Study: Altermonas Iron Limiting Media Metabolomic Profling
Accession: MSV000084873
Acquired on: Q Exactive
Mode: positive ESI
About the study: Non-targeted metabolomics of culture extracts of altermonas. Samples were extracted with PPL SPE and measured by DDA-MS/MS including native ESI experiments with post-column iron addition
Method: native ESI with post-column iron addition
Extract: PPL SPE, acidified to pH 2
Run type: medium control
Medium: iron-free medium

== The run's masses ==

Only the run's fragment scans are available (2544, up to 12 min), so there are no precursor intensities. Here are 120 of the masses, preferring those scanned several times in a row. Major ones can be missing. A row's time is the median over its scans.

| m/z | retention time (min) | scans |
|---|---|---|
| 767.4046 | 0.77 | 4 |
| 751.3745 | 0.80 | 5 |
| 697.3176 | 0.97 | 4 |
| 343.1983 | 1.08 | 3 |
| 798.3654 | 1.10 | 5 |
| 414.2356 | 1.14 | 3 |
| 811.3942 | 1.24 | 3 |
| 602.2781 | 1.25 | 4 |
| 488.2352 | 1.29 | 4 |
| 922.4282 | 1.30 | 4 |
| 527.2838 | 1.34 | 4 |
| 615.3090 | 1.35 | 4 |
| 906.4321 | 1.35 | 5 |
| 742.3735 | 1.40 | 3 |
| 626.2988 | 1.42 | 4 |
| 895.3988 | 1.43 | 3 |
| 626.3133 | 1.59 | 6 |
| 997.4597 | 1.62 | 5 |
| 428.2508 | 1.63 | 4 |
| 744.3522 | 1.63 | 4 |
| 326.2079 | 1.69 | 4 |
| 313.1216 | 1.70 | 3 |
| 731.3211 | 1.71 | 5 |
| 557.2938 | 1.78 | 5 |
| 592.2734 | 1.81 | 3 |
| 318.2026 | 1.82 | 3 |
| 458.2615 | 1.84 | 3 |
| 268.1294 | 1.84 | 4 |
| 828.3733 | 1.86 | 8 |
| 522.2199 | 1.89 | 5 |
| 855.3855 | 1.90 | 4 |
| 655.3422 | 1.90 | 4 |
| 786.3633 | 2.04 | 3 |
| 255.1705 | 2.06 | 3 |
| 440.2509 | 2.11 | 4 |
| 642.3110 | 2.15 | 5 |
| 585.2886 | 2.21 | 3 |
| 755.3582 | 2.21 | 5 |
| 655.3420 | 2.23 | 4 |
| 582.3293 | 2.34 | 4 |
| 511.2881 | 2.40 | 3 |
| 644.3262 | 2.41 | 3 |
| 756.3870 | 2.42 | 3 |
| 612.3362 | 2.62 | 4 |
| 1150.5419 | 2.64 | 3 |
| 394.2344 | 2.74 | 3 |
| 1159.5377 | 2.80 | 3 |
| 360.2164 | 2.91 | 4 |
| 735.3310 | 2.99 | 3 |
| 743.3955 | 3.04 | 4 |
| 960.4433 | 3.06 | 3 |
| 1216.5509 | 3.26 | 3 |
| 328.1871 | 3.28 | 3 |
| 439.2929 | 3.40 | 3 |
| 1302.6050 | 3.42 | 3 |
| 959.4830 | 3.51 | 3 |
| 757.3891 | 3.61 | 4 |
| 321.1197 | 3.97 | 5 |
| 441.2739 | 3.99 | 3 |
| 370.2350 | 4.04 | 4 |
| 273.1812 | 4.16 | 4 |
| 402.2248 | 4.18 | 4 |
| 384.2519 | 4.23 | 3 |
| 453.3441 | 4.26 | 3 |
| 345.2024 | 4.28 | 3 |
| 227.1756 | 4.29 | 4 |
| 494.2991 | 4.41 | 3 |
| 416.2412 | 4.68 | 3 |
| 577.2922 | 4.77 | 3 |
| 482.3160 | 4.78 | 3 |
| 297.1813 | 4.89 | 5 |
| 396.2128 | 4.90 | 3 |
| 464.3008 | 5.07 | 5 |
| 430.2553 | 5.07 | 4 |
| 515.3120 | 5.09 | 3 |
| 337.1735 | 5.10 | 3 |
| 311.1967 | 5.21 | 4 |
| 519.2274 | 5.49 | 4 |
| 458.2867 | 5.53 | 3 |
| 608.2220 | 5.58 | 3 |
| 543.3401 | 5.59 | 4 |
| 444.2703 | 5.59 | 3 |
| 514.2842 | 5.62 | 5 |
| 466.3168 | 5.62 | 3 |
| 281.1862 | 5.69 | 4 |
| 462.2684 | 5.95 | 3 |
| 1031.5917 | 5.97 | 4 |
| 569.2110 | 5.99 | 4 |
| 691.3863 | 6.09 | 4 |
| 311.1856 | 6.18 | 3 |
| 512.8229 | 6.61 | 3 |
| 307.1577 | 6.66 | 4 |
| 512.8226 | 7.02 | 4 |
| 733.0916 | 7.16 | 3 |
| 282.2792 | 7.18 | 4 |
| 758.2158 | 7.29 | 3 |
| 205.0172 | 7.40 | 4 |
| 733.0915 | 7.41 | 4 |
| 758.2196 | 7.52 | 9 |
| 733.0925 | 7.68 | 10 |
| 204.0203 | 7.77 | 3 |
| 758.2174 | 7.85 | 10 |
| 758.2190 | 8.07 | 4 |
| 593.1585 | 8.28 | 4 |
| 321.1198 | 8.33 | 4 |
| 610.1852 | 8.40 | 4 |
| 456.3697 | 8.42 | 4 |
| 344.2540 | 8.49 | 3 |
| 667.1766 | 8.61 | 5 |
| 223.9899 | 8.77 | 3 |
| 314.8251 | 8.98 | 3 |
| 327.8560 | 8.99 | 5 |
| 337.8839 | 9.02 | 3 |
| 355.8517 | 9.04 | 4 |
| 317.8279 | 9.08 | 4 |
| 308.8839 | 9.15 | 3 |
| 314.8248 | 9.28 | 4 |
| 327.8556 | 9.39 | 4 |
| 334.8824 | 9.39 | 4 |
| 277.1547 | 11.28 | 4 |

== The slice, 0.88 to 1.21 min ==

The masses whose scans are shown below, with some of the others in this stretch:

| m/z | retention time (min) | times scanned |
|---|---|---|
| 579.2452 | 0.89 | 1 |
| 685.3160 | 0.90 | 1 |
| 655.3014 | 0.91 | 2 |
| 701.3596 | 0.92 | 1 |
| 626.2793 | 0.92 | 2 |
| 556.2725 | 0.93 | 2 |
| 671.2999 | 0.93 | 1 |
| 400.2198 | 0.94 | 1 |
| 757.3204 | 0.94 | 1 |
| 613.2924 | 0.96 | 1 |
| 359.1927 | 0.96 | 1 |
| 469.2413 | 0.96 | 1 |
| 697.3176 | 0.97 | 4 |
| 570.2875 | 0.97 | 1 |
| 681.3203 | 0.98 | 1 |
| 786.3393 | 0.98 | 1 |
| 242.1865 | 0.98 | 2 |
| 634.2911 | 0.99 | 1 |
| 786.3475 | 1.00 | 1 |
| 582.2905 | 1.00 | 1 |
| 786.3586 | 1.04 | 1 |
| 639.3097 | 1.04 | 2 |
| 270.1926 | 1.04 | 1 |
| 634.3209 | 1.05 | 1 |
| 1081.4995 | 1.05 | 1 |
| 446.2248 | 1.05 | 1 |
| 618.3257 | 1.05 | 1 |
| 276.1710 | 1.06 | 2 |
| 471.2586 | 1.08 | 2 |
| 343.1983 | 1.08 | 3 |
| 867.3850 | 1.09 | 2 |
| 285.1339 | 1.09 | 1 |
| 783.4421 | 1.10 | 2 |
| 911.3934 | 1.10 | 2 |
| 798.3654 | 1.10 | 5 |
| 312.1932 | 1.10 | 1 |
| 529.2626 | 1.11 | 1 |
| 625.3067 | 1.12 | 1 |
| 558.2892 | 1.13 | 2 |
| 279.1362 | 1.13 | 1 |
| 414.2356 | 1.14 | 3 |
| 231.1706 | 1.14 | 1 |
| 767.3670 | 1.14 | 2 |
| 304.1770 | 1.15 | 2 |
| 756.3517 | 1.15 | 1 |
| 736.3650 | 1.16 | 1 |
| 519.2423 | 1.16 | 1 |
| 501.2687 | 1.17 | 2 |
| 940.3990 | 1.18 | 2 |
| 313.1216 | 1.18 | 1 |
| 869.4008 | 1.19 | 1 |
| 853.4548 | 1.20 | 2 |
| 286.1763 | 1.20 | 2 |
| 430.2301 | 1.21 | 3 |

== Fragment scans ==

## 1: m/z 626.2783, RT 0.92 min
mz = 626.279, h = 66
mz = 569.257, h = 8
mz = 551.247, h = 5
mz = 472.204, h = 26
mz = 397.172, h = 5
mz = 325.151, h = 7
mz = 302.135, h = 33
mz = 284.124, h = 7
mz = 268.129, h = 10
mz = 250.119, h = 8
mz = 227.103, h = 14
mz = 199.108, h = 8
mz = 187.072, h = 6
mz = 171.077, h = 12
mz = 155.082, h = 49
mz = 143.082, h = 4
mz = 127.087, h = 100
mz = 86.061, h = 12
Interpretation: C26H40N7O11+; most likely C26H39N7O11 as [M+H]+. No structure assigned. (p = 0.89). Likely class: Polypeptides.
Peaks: m/z 626.279 C26H40N7O11+ precursor; m/z 569.257 C24H37N6O10+ (loss of C2H3NO); m/z 551.247 C24H35N6O9+ (loss of C2H5NO2); m/z 472.204 C19H30N5O9+; m/z 302.135 C12H20N3O6+; m/z 284.124 C12H18N3O5+; m/z 268.129 C12H18N3O4+; m/z 250.119 C12H16N3O3+; m/z 227.103 C10H15N2O4+; m/z 199.108 C9H15N2O3+; m/z 187.072 C7H11N2O4+; m/z 171.077 C7H11N2O3+; m/z 155.082 C7H11N2O2+; m/z 143.082 C6H11N2O2+; m/z 127.087 C6H11N2O+; m/z 86.061 C4H8NO+

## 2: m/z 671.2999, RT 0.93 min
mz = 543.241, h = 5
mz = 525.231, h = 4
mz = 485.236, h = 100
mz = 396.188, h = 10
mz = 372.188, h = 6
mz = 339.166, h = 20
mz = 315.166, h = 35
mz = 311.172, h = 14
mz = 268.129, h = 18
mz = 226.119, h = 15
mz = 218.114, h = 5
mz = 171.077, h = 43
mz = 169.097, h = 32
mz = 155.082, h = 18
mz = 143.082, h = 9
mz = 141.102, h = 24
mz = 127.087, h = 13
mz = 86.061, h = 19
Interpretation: Low-mass fragments fit 171.077 C7H11N2O3+, 155.082 C7H11N2O2+, 143.082 C6H11N2O2+, 141.102 C7H13N2O+, 127.087 C6H11N2O+, 86.061 C4H8NO+. Tentative formulas, best first: C26H47N4O16+ 0.09.

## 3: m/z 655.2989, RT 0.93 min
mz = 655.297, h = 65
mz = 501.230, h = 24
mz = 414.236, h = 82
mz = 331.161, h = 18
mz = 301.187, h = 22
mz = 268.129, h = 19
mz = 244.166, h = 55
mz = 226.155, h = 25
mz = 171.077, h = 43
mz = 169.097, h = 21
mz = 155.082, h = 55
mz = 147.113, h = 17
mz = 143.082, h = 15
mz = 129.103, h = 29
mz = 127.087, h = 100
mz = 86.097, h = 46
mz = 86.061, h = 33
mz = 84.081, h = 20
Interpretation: Low-mass fragments fit 171.077 C7H11N2O3+, 169.097 C8H13N2O2+, 155.082 C7H11N2O2+, 147.113 C6H15N2O2+, 143.082 C6H11N2O2+, 129.103 C6H13N2O+, 127.087 C6H11N2O+, 86.097 C5H12N+, 86.061 C4H8NO+, 84.081 C5H10N+. Commonly read as 86.097 (leucine or isoleucine immonium), 84.081 (lysine or pipecolate immonium), though other structures fit.

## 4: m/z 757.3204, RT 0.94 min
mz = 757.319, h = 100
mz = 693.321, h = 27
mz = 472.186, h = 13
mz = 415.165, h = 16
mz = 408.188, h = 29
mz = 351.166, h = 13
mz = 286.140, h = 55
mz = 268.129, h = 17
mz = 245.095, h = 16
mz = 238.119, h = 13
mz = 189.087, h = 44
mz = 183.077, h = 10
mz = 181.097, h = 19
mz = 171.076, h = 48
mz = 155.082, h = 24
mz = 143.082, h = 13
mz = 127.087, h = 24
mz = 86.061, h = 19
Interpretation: Low-mass fragments fit 171.076 C7H11N2O3+, 155.082 C7H11N2O2+, 143.082 C6H11N2O2+, 127.087 C6H11N2O+, 86.061 C4H8NO+.

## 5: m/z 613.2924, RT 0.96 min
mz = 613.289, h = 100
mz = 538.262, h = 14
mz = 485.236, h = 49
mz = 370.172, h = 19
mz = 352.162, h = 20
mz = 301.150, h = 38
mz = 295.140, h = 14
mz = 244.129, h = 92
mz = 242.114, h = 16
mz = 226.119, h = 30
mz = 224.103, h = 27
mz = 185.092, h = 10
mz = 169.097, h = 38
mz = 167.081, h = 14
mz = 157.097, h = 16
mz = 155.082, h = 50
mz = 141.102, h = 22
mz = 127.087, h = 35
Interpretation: Neutral losses: C2H5NO2 to 538.262. Tentative formulas, best first: C24H45N4O14+ 0.51. Top candidate: [M+H]+ of C24H44N4O14. Under C24H45N4O14+: fragments: 538.262 C22H40N3O12+, 485.236 C19H37N2O12+, 370.172 C14H28NO10+, 352.162 C14H26NO9+, 244.129 C10H18N3O4+, 242.114 C10H16N3O4+, 226.119 C10H16N3O3+, 224.103 C10H14N3O3+, 185.092 C8H13N2O3+, 169.097 C8H13N2O2+, 167.081 C8H11N2O2+, 157.097 C7H13N2O2+, 155.082 C7H11N2O2+, 141.102 C7H13N2O+, 127.087 C6H11N2O+.

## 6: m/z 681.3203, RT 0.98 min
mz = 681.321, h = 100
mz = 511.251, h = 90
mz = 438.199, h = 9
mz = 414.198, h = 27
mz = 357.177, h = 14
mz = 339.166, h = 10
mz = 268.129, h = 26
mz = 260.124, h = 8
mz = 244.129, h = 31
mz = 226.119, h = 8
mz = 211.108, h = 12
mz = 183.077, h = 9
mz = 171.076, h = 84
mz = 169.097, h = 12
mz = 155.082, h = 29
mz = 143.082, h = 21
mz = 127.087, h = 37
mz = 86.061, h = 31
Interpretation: C29H45N8O11+; most likely C29H44N8O11 as [M+H]+. No structure assigned. (p = 0.86).
Peaks: m/z 681.321 C29H45N8O11+ precursor; m/z 511.251 C22H35N6O8+; m/z 268.129 C12H18N3O4+; m/z 260.124 C10H18N3O5+; m/z 244.129 C10H18N3O4+; m/z 226.119 C10H16N3O3+; m/z 211.108 C10H15N2O3+; m/z 183.077 C8H11N2O3+; m/z 171.076 C7H11N2O3+; m/z 169.097 C8H13N2O2+; m/z 155.082 C7H11N2O2+; m/z 143.082 C6H11N2O2+; m/z 127.087 C6H11N2O+; m/z 86.061 C4H8NO+

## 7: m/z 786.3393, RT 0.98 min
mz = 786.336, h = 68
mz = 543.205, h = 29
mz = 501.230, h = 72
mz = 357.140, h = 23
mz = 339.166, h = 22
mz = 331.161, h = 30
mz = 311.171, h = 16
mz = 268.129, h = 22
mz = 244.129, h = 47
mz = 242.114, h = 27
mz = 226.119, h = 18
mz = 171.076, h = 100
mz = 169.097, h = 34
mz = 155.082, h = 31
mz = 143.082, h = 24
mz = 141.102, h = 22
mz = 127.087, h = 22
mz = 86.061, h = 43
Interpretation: Low-mass fragments fit 171.076 C7H11N2O3+, 143.082 C6H11N2O2+, 127.087 C6H11N2O+, 86.061 C4H8NO+.

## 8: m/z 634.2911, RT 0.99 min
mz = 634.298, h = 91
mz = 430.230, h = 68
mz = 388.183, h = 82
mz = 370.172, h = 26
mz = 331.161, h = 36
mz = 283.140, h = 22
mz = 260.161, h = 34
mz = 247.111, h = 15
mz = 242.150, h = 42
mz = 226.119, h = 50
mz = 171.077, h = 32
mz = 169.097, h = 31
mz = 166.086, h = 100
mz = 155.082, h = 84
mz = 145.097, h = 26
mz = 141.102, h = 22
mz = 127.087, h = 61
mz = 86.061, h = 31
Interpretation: Low-mass fragments fit 171.077 C7H11N2O3+, 155.082 C7H11N2O2+, 145.097 C6H13N2O2+, 127.087 C6H11N2O+, 86.061 C4H8NO+.

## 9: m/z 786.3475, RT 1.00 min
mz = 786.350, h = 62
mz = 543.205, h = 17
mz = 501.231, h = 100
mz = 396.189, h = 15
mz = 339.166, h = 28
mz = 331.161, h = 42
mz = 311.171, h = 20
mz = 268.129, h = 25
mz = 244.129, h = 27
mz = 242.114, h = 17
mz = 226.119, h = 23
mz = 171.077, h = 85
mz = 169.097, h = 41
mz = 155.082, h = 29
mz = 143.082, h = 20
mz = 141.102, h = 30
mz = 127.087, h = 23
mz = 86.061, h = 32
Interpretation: Low-mass fragments fit 171.077 C7H11N2O3+, 169.097 C8H13N2O2+, 155.082 C7H11N2O2+, 143.082 C6H11N2O2+, 141.102 C7H13N2O+, 127.087 C6H11N2O+, 86.061 C4H8NO+.

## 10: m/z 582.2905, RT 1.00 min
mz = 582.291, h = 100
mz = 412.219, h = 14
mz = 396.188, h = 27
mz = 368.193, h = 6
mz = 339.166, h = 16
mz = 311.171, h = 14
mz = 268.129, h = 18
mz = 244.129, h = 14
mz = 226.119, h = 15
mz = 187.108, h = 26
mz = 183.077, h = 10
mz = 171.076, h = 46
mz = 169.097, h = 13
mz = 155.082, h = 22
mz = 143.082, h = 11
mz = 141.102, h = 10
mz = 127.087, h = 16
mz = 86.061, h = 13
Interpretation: C25H40N7O9+; most likely C25H39N7O9 as [M+H]+. No structure assigned. This scan alone may not settle the call. (p = 0.84).
Peaks: m/z 582.291 C25H40N7O9+ precursor; m/z 412.219 C18H30N5O6+; m/z 396.188 C17H26N5O6+; m/z 268.129 C12H18N3O4+; m/z 244.129 C10H18N3O4+; m/z 226.119 C10H16N3O3+; m/z 187.108 C8H15N2O3+; m/z 183.077 C8H11N2O3+; m/z 171.076 C7H11N2O3+; m/z 169.097 C8H13N2O2+; m/z 155.082 C7H11N2O2+; m/z 143.082 C6H11N2O2+; m/z 141.102 C7H13N2O+; m/z 127.087 C6H11N2O+; m/z 86.061 C4H8NO+

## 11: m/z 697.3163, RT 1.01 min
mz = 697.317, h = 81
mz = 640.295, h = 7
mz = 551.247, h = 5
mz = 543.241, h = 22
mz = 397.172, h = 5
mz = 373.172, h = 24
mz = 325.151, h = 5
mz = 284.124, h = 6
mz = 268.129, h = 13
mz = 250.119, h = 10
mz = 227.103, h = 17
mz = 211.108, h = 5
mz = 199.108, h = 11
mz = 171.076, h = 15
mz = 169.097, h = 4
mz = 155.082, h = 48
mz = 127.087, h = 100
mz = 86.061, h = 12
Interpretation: Best ion formula, uncertain: C29H45N8O12+. (p = 0.66).
Peaks: m/z 697.317 C29H45N8O12+ precursor; m/z 640.295 C27H42N7O11+ (loss of C2H3NO); m/z 543.241 C22H35N6O10+; m/z 284.124 C12H18N3O5+; m/z 268.129 C12H18N3O4+; m/z 250.119 C12H16N3O3+; m/z 227.103 C10H15N2O4+; m/z 211.108 C10H15N2O3+; m/z 199.108 C9H15N2O3+; m/z 171.076 C7H11N2O3+; m/z 169.097 C8H13N2O2+; m/z 155.082 C7H11N2O2+; m/z 127.087 C6H11N2O+; m/z 86.061 C4H8NO+
Ranked candidates for C29H44N8O12 [M+H]+: CC(NC(=O)CNC(=O)C(CCC(=O)O)NC(=O)C1CCCN1C(=O)CNC(=O)C1CC(O)CN1C(=O)C1CCCN1C(=O)CN)C(=O)O (in silico): 0.10; something else: 0.90

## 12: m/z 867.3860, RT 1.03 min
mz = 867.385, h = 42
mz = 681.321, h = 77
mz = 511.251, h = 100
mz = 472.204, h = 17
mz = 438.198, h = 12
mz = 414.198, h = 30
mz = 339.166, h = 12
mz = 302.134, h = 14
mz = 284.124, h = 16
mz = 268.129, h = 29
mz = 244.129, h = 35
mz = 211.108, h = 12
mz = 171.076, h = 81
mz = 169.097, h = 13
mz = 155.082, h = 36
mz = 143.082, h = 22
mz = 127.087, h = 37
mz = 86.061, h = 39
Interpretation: Best ion formula, uncertain: C36H55N10O15+. (p = 0.54).
Peaks: m/z 867.385 C36H55N10O15+ precursor; m/z 302.134 C12H20N3O6+; m/z 284.124 C12H18N3O5+; m/z 268.129 C12H18N3O4+; m/z 244.129 C10H18N3O4+; m/z 211.108 C10H15N2O3+; m/z 171.076 C7H11N2O3+; m/z 169.097 C8H13N2O2+; m/z 155.082 C7H11N2O2+; m/z 143.082 C6H11N2O2+; m/z 127.087 C6H11N2O+; m/z 86.061 C4H8NO+

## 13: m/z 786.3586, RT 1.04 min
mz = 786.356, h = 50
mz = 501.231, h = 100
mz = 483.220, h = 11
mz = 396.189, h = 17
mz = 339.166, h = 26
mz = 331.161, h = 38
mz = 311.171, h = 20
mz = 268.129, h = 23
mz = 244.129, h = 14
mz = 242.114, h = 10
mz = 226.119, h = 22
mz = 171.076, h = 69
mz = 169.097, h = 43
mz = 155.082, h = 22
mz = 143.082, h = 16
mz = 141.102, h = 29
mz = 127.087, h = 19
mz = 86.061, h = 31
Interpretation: Low-mass fragments fit 171.076 C7H11N2O3+, 143.082 C6H11N2O2+, 127.087 C6H11N2O+, 86.061 C4H8NO+.

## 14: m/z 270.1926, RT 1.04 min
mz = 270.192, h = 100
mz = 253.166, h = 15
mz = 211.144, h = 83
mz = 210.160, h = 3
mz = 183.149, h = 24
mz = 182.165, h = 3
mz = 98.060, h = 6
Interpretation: Tentatively cyclo(L-Leu-Arg), CC(C)CC1NC(=O)C(CCCNC(=N)N)NC1=O or a related isomer (C12H23N5O2, [M+H]+). (p = 0.51). Likely class: Carboxylic acids and derivatives.
Peaks: m/z 270.192 C12H24N5O2+ precursor; m/z 253.166 C12H21N4O2+ (loss of NH3); m/z 211.144 C11H19N2O2+ (loss of CH5N3); m/z 183.149 C10H19N2O+ (loss of C2H5N3O); m/z 98.060 C5H8NO+
Ranked candidates for C12H23N5O2 [M+H]+: cyclo(L-Leu-Arg), CC(C)CC1NC(=O)C(CCCNC(=N)N)NC1=O: 0.36; CCC(C)C1NC(=O)C(CCCNC(=N)N)NC1=O (in silico): 0.08; something else: 0.56

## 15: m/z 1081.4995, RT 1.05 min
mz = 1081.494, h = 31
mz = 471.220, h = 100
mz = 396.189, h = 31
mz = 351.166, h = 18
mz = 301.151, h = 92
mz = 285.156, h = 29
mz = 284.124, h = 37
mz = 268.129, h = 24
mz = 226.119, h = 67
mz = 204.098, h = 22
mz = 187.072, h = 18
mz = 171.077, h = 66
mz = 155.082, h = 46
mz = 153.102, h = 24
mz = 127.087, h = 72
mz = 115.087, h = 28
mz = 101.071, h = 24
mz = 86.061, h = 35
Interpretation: Low-mass fragments fit 171.077 C7H11N2O3+, 153.102 C8H13N2O+, 127.087 C6H11N2O+, 115.087 C5H11N2O+, 101.071 C4H9N2O+, 86.061 C4H8NO+.

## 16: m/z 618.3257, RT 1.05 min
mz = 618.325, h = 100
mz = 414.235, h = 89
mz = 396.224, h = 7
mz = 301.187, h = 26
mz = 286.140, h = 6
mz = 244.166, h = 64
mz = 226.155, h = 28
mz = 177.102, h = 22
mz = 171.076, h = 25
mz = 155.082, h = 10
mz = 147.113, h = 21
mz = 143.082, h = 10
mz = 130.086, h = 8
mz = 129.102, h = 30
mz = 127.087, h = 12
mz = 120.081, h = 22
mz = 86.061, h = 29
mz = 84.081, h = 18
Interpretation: [M+H]+ of C29H43N7O8; probably NCCCCC(NC(=O)C1CCCN1C(=O)CNC(=O)C1CC(O)CN1C(=O)C(Cc1ccccc1)NC(=O)CN)C(=O)O or a near isomer. (p = 0.75). Likely class: Carboxylic acids and derivatives.
Peaks: m/z 618.325 C29H44N7O8+ precursor; m/z 414.235 C18H32N5O6+; m/z 396.224 C18H30N5O5+; m/z 301.187 C13H25N4O4+; m/z 286.140 C12H20N3O5+; m/z 244.166 C11H22N3O3+; m/z 226.155 C11H20N3O2+; m/z 177.102 C10H13N2O+; m/z 171.076 C7H11N2O3+; m/z 155.082 C7H11N2O2+; m/z 147.113 C6H15N2O2+; m/z 143.082 C6H11N2O2+; m/z 130.086 C6H12NO2+; m/z 129.102 C6H13N2O+; m/z 127.087 C6H11N2O+; m/z 120.081 C8H10N+; m/z 86.061 C4H8NO+; m/z 84.081 C5H10N+

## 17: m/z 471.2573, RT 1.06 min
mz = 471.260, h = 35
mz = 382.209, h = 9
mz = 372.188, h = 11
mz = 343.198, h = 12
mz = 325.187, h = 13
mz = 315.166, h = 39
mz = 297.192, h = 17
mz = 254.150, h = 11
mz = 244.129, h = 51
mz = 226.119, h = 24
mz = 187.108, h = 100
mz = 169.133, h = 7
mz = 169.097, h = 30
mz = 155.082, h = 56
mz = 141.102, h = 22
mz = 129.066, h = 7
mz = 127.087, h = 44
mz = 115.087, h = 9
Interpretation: Best ion formula, uncertain: C20H35N6O7+. This ion alone may not settle the call. (p = 0.55).
Peaks: m/z 471.260 C20H35N6O7+ precursor; m/z 382.209 C17H28N5O5+ (loss of C3H7NO2); m/z 372.188 C15H26N5O6+ (loss of C5H9NO); m/z 343.198 C15H27N4O5+; m/z 325.187 C15H25N4O4+; m/z 315.166 C13H23N4O5+; m/z 254.150 C12H20N3O3+; m/z 244.129 C10H18N3O4+; m/z 226.119 C10H16N3O3+; m/z 187.108 C8H15N2O3+; m/z 169.133 C9H17N2O+; m/z 169.097 C8H13N2O2+; m/z 155.082 C7H11N2O2+; m/z 141.102 C7H13N2O+; m/z 129.066 C5H9N2O2+; m/z 127.087 C6H11N2O+; m/z 115.087 C5H11N2O+

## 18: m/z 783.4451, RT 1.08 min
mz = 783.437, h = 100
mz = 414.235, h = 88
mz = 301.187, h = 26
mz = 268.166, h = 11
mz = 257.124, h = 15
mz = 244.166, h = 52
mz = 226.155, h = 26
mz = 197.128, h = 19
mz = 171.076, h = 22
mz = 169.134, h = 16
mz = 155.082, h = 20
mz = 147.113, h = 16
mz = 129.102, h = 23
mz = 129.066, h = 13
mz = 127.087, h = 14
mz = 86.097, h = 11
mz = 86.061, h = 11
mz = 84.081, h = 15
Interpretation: Low-mass fragments fit 171.076 C7H11N2O3+, 147.113 C6H15N2O2+, 129.102 C6H13N2O+, 129.066 C5H9N2O2+, 127.087 C6H11N2O+, 86.097 C5H12N+, 86.061 C4H8NO+, 84.081 C5H10N+. Commonly read as 84.081 (lysine or pipecolate immonium), though other structures fit.

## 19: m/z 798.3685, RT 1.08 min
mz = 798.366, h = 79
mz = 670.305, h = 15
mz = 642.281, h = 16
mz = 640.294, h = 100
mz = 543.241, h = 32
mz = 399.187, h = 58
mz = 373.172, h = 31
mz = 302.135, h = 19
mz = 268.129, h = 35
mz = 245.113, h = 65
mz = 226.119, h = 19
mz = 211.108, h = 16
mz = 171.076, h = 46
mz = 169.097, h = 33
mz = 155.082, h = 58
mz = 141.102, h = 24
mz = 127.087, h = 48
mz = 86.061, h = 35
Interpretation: Low-mass fragments fit 171.076 C7H11N2O3+, 155.082 C7H11N2O2+, 127.087 C6H11N2O+, 86.061 C4H8NO+.

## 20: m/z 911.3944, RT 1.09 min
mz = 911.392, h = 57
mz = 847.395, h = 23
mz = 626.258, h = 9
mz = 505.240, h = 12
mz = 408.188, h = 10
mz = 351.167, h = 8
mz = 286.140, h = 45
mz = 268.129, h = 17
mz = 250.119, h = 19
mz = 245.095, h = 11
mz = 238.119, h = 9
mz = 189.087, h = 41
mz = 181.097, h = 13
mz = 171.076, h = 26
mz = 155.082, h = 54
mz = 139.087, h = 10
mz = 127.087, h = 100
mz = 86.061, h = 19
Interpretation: Low-mass fragments fit 171.076 C7H11N2O3+, 155.082 C7H11N2O2+, 139.087 C7H11N2O+, 127.087 C6H11N2O+, 86.061 C4H8NO+.

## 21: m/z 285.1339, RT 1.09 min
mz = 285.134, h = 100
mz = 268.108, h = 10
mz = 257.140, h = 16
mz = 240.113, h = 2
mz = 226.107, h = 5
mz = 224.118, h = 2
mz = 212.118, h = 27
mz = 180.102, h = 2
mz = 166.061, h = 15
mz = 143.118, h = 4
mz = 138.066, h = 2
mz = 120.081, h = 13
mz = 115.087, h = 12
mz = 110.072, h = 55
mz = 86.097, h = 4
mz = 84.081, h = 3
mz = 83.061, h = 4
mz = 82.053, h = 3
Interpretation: Tentatively CYCLO(-HIS-PHE), O=C1NC(Cc2cnc[nH]2)C(=O)NC1Cc1ccccc1 or a related isomer (C15H16N4O2, [M+H]+). (p = 0.70). Likely class: Carboxylic acids and derivatives.
Peaks: m/z 285.134 C15H17N4O2+ precursor; m/z 268.108 C15H14N3O2+ (loss of NH3); m/z 257.140 C14H17N4O+ (loss of CO); m/z 240.113 C14H14N3O+ (loss of CH3NO); m/z 212.118 C13H14N3+ (loss of C2H3NO2); m/z 166.061 C7H8N3O2+; m/z 138.066 C6H8N3O+; m/z 120.081 C8H10N+; m/z 115.087 C5H11N2O+; m/z 110.072 C5H8N3+; m/z 86.097 C5H12N+; m/z 84.081 C5H10N+; m/z 83.061 C4H7N2+

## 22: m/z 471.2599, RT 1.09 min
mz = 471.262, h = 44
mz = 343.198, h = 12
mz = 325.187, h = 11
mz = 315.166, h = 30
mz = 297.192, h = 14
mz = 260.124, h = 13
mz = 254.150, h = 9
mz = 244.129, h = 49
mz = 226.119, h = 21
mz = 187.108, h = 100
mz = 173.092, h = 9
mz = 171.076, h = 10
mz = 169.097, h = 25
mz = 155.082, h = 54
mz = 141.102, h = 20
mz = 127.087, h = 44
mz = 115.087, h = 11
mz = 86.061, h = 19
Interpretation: Low-mass fragments fit 173.092 C7H13N2O3+, 171.076 C7H11N2O3+, 127.087 C6H11N2O+, 115.087 C5H11N2O+, 86.061 C4H8NO+. Tentative formulas, best first: C25H35N4O5+ 0.31.

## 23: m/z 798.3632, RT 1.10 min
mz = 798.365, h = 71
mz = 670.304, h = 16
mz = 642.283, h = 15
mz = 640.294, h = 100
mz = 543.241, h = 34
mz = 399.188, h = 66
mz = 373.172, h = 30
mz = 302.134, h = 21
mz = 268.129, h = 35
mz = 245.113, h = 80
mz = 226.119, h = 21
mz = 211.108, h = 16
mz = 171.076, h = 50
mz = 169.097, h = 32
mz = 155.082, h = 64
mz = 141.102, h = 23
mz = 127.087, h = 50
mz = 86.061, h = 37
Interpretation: Low-mass fragments fit 171.076 C7H11N2O3+, 127.087 C6H11N2O+, 86.061 C4H8NO+.

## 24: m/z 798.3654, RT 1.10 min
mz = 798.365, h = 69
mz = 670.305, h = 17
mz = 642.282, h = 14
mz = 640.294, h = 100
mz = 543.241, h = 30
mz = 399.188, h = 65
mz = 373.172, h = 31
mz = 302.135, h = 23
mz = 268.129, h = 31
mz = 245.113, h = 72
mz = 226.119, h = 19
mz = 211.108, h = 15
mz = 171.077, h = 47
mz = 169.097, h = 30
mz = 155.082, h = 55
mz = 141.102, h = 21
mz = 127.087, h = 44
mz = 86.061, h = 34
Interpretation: Low-mass fragments fit 171.077 C7H11N2O3+, 155.082 C7H11N2O2+, 127.087 C6H11N2O+, 86.061 C4H8NO+.

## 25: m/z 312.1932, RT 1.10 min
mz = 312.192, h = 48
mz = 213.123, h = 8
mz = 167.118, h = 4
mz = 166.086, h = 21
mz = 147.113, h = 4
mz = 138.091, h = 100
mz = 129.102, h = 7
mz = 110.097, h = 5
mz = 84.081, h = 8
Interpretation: Best ion formula, uncertain: C15H26N3O4+. (p = 0.58).
Peaks: m/z 312.192 C15H26N3O4+ precursor; m/z 213.123 C10H17N2O3+ (loss of C5H9NO); m/z 167.118 C9H15N2O+; m/z 166.086 C9H12NO2+; m/z 147.113 C6H15N2O2+; m/z 138.091 C8H12NO+; m/z 129.102 C6H13N2O+; m/z 110.097 C7H12N+; m/z 84.081 C5H10N+
Ranked candidates for C15H25N3O4 [M+H]+: NCCCCC(NC(=O)C1CCCN1C(=O)C1CC1)C(=O)O (in silico): 0.12; something else: 0.88

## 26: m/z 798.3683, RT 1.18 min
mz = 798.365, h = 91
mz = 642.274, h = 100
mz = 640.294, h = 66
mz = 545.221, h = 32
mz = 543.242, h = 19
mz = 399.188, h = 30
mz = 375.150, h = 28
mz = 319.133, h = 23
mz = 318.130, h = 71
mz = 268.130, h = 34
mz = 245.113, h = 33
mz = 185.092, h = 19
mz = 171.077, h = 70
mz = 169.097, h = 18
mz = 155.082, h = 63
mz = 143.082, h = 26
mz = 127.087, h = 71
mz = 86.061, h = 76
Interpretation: Low-mass fragments fit 171.077 C7H11N2O3+, 155.082 C7H11N2O2+, 143.082 C6H11N2O2+, 127.087 C6H11N2O+, 86.061 C4H8NO+.

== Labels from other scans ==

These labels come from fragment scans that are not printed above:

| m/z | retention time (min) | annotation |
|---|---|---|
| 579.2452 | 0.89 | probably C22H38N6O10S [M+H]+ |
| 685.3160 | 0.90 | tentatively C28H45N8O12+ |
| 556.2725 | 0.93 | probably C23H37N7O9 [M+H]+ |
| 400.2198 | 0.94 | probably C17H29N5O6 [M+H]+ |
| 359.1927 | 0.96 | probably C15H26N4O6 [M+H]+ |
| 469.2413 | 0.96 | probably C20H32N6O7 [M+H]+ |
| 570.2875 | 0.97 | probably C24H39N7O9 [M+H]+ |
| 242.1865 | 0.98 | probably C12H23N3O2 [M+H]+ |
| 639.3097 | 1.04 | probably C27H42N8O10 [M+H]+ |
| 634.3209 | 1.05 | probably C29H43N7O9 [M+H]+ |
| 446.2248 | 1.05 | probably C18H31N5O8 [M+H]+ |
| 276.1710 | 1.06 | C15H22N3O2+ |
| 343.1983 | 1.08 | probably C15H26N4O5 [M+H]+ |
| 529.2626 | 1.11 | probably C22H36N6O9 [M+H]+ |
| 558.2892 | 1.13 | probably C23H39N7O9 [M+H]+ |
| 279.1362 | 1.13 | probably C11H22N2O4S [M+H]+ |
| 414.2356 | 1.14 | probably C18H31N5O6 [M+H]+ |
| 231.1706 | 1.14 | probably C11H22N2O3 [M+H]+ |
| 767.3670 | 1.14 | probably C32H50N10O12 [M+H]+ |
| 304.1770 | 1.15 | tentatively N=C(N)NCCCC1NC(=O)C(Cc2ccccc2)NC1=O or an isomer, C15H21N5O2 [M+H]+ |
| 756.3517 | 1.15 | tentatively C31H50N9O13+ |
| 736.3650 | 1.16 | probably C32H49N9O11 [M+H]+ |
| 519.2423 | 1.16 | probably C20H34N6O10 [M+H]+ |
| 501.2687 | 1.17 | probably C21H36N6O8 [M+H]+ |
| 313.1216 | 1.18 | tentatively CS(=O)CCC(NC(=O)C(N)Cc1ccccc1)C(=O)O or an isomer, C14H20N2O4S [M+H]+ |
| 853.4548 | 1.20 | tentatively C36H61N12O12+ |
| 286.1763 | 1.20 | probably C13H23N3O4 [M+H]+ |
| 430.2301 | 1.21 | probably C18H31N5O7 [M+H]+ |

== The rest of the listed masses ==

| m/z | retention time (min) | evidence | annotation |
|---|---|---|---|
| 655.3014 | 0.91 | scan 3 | unknown |
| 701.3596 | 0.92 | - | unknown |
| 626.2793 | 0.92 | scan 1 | probably C26H39N7O11 [M+H]+ |
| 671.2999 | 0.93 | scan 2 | unknown |
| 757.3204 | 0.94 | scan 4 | unknown |
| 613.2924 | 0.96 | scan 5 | unknown |
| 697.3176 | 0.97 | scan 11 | tentatively C29H45N8O12+ |
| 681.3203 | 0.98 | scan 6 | probably C29H44N8O11 [M+H]+ |
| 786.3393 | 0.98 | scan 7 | unknown |
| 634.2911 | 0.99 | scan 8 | unknown |
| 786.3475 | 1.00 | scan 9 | unknown |
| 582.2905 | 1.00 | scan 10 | probably C25H39N7O9 [M+H]+ |
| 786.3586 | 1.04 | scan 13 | unknown |
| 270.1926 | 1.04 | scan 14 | tentatively cyclo(L-Leu-Arg) or an isomer, C12H23N5O2 [M+H]+ |
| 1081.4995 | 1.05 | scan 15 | unknown |
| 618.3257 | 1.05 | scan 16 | likely NCCCCC(NC(=O)C1CCCN1C(=O)CNC(=O)C1CC(O)CN1C(=O)C(Cc1ccccc1)NC(=O)CN)C(=O)O or an isomer, C29H43N7O8 [M+H]+ |
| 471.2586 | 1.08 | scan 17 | tentatively C20H35N6O7+ |
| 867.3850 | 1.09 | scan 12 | tentatively C36H55N10O15+ |
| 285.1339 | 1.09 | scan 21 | tentatively CYCLO(-HIS-PHE) or an isomer, C15H16N4O2 [M+H]+ |
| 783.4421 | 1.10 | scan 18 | unknown |
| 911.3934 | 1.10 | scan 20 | unknown |
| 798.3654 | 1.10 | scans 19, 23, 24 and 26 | unknown |
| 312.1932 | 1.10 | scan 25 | tentatively C15H26N3O4+ |
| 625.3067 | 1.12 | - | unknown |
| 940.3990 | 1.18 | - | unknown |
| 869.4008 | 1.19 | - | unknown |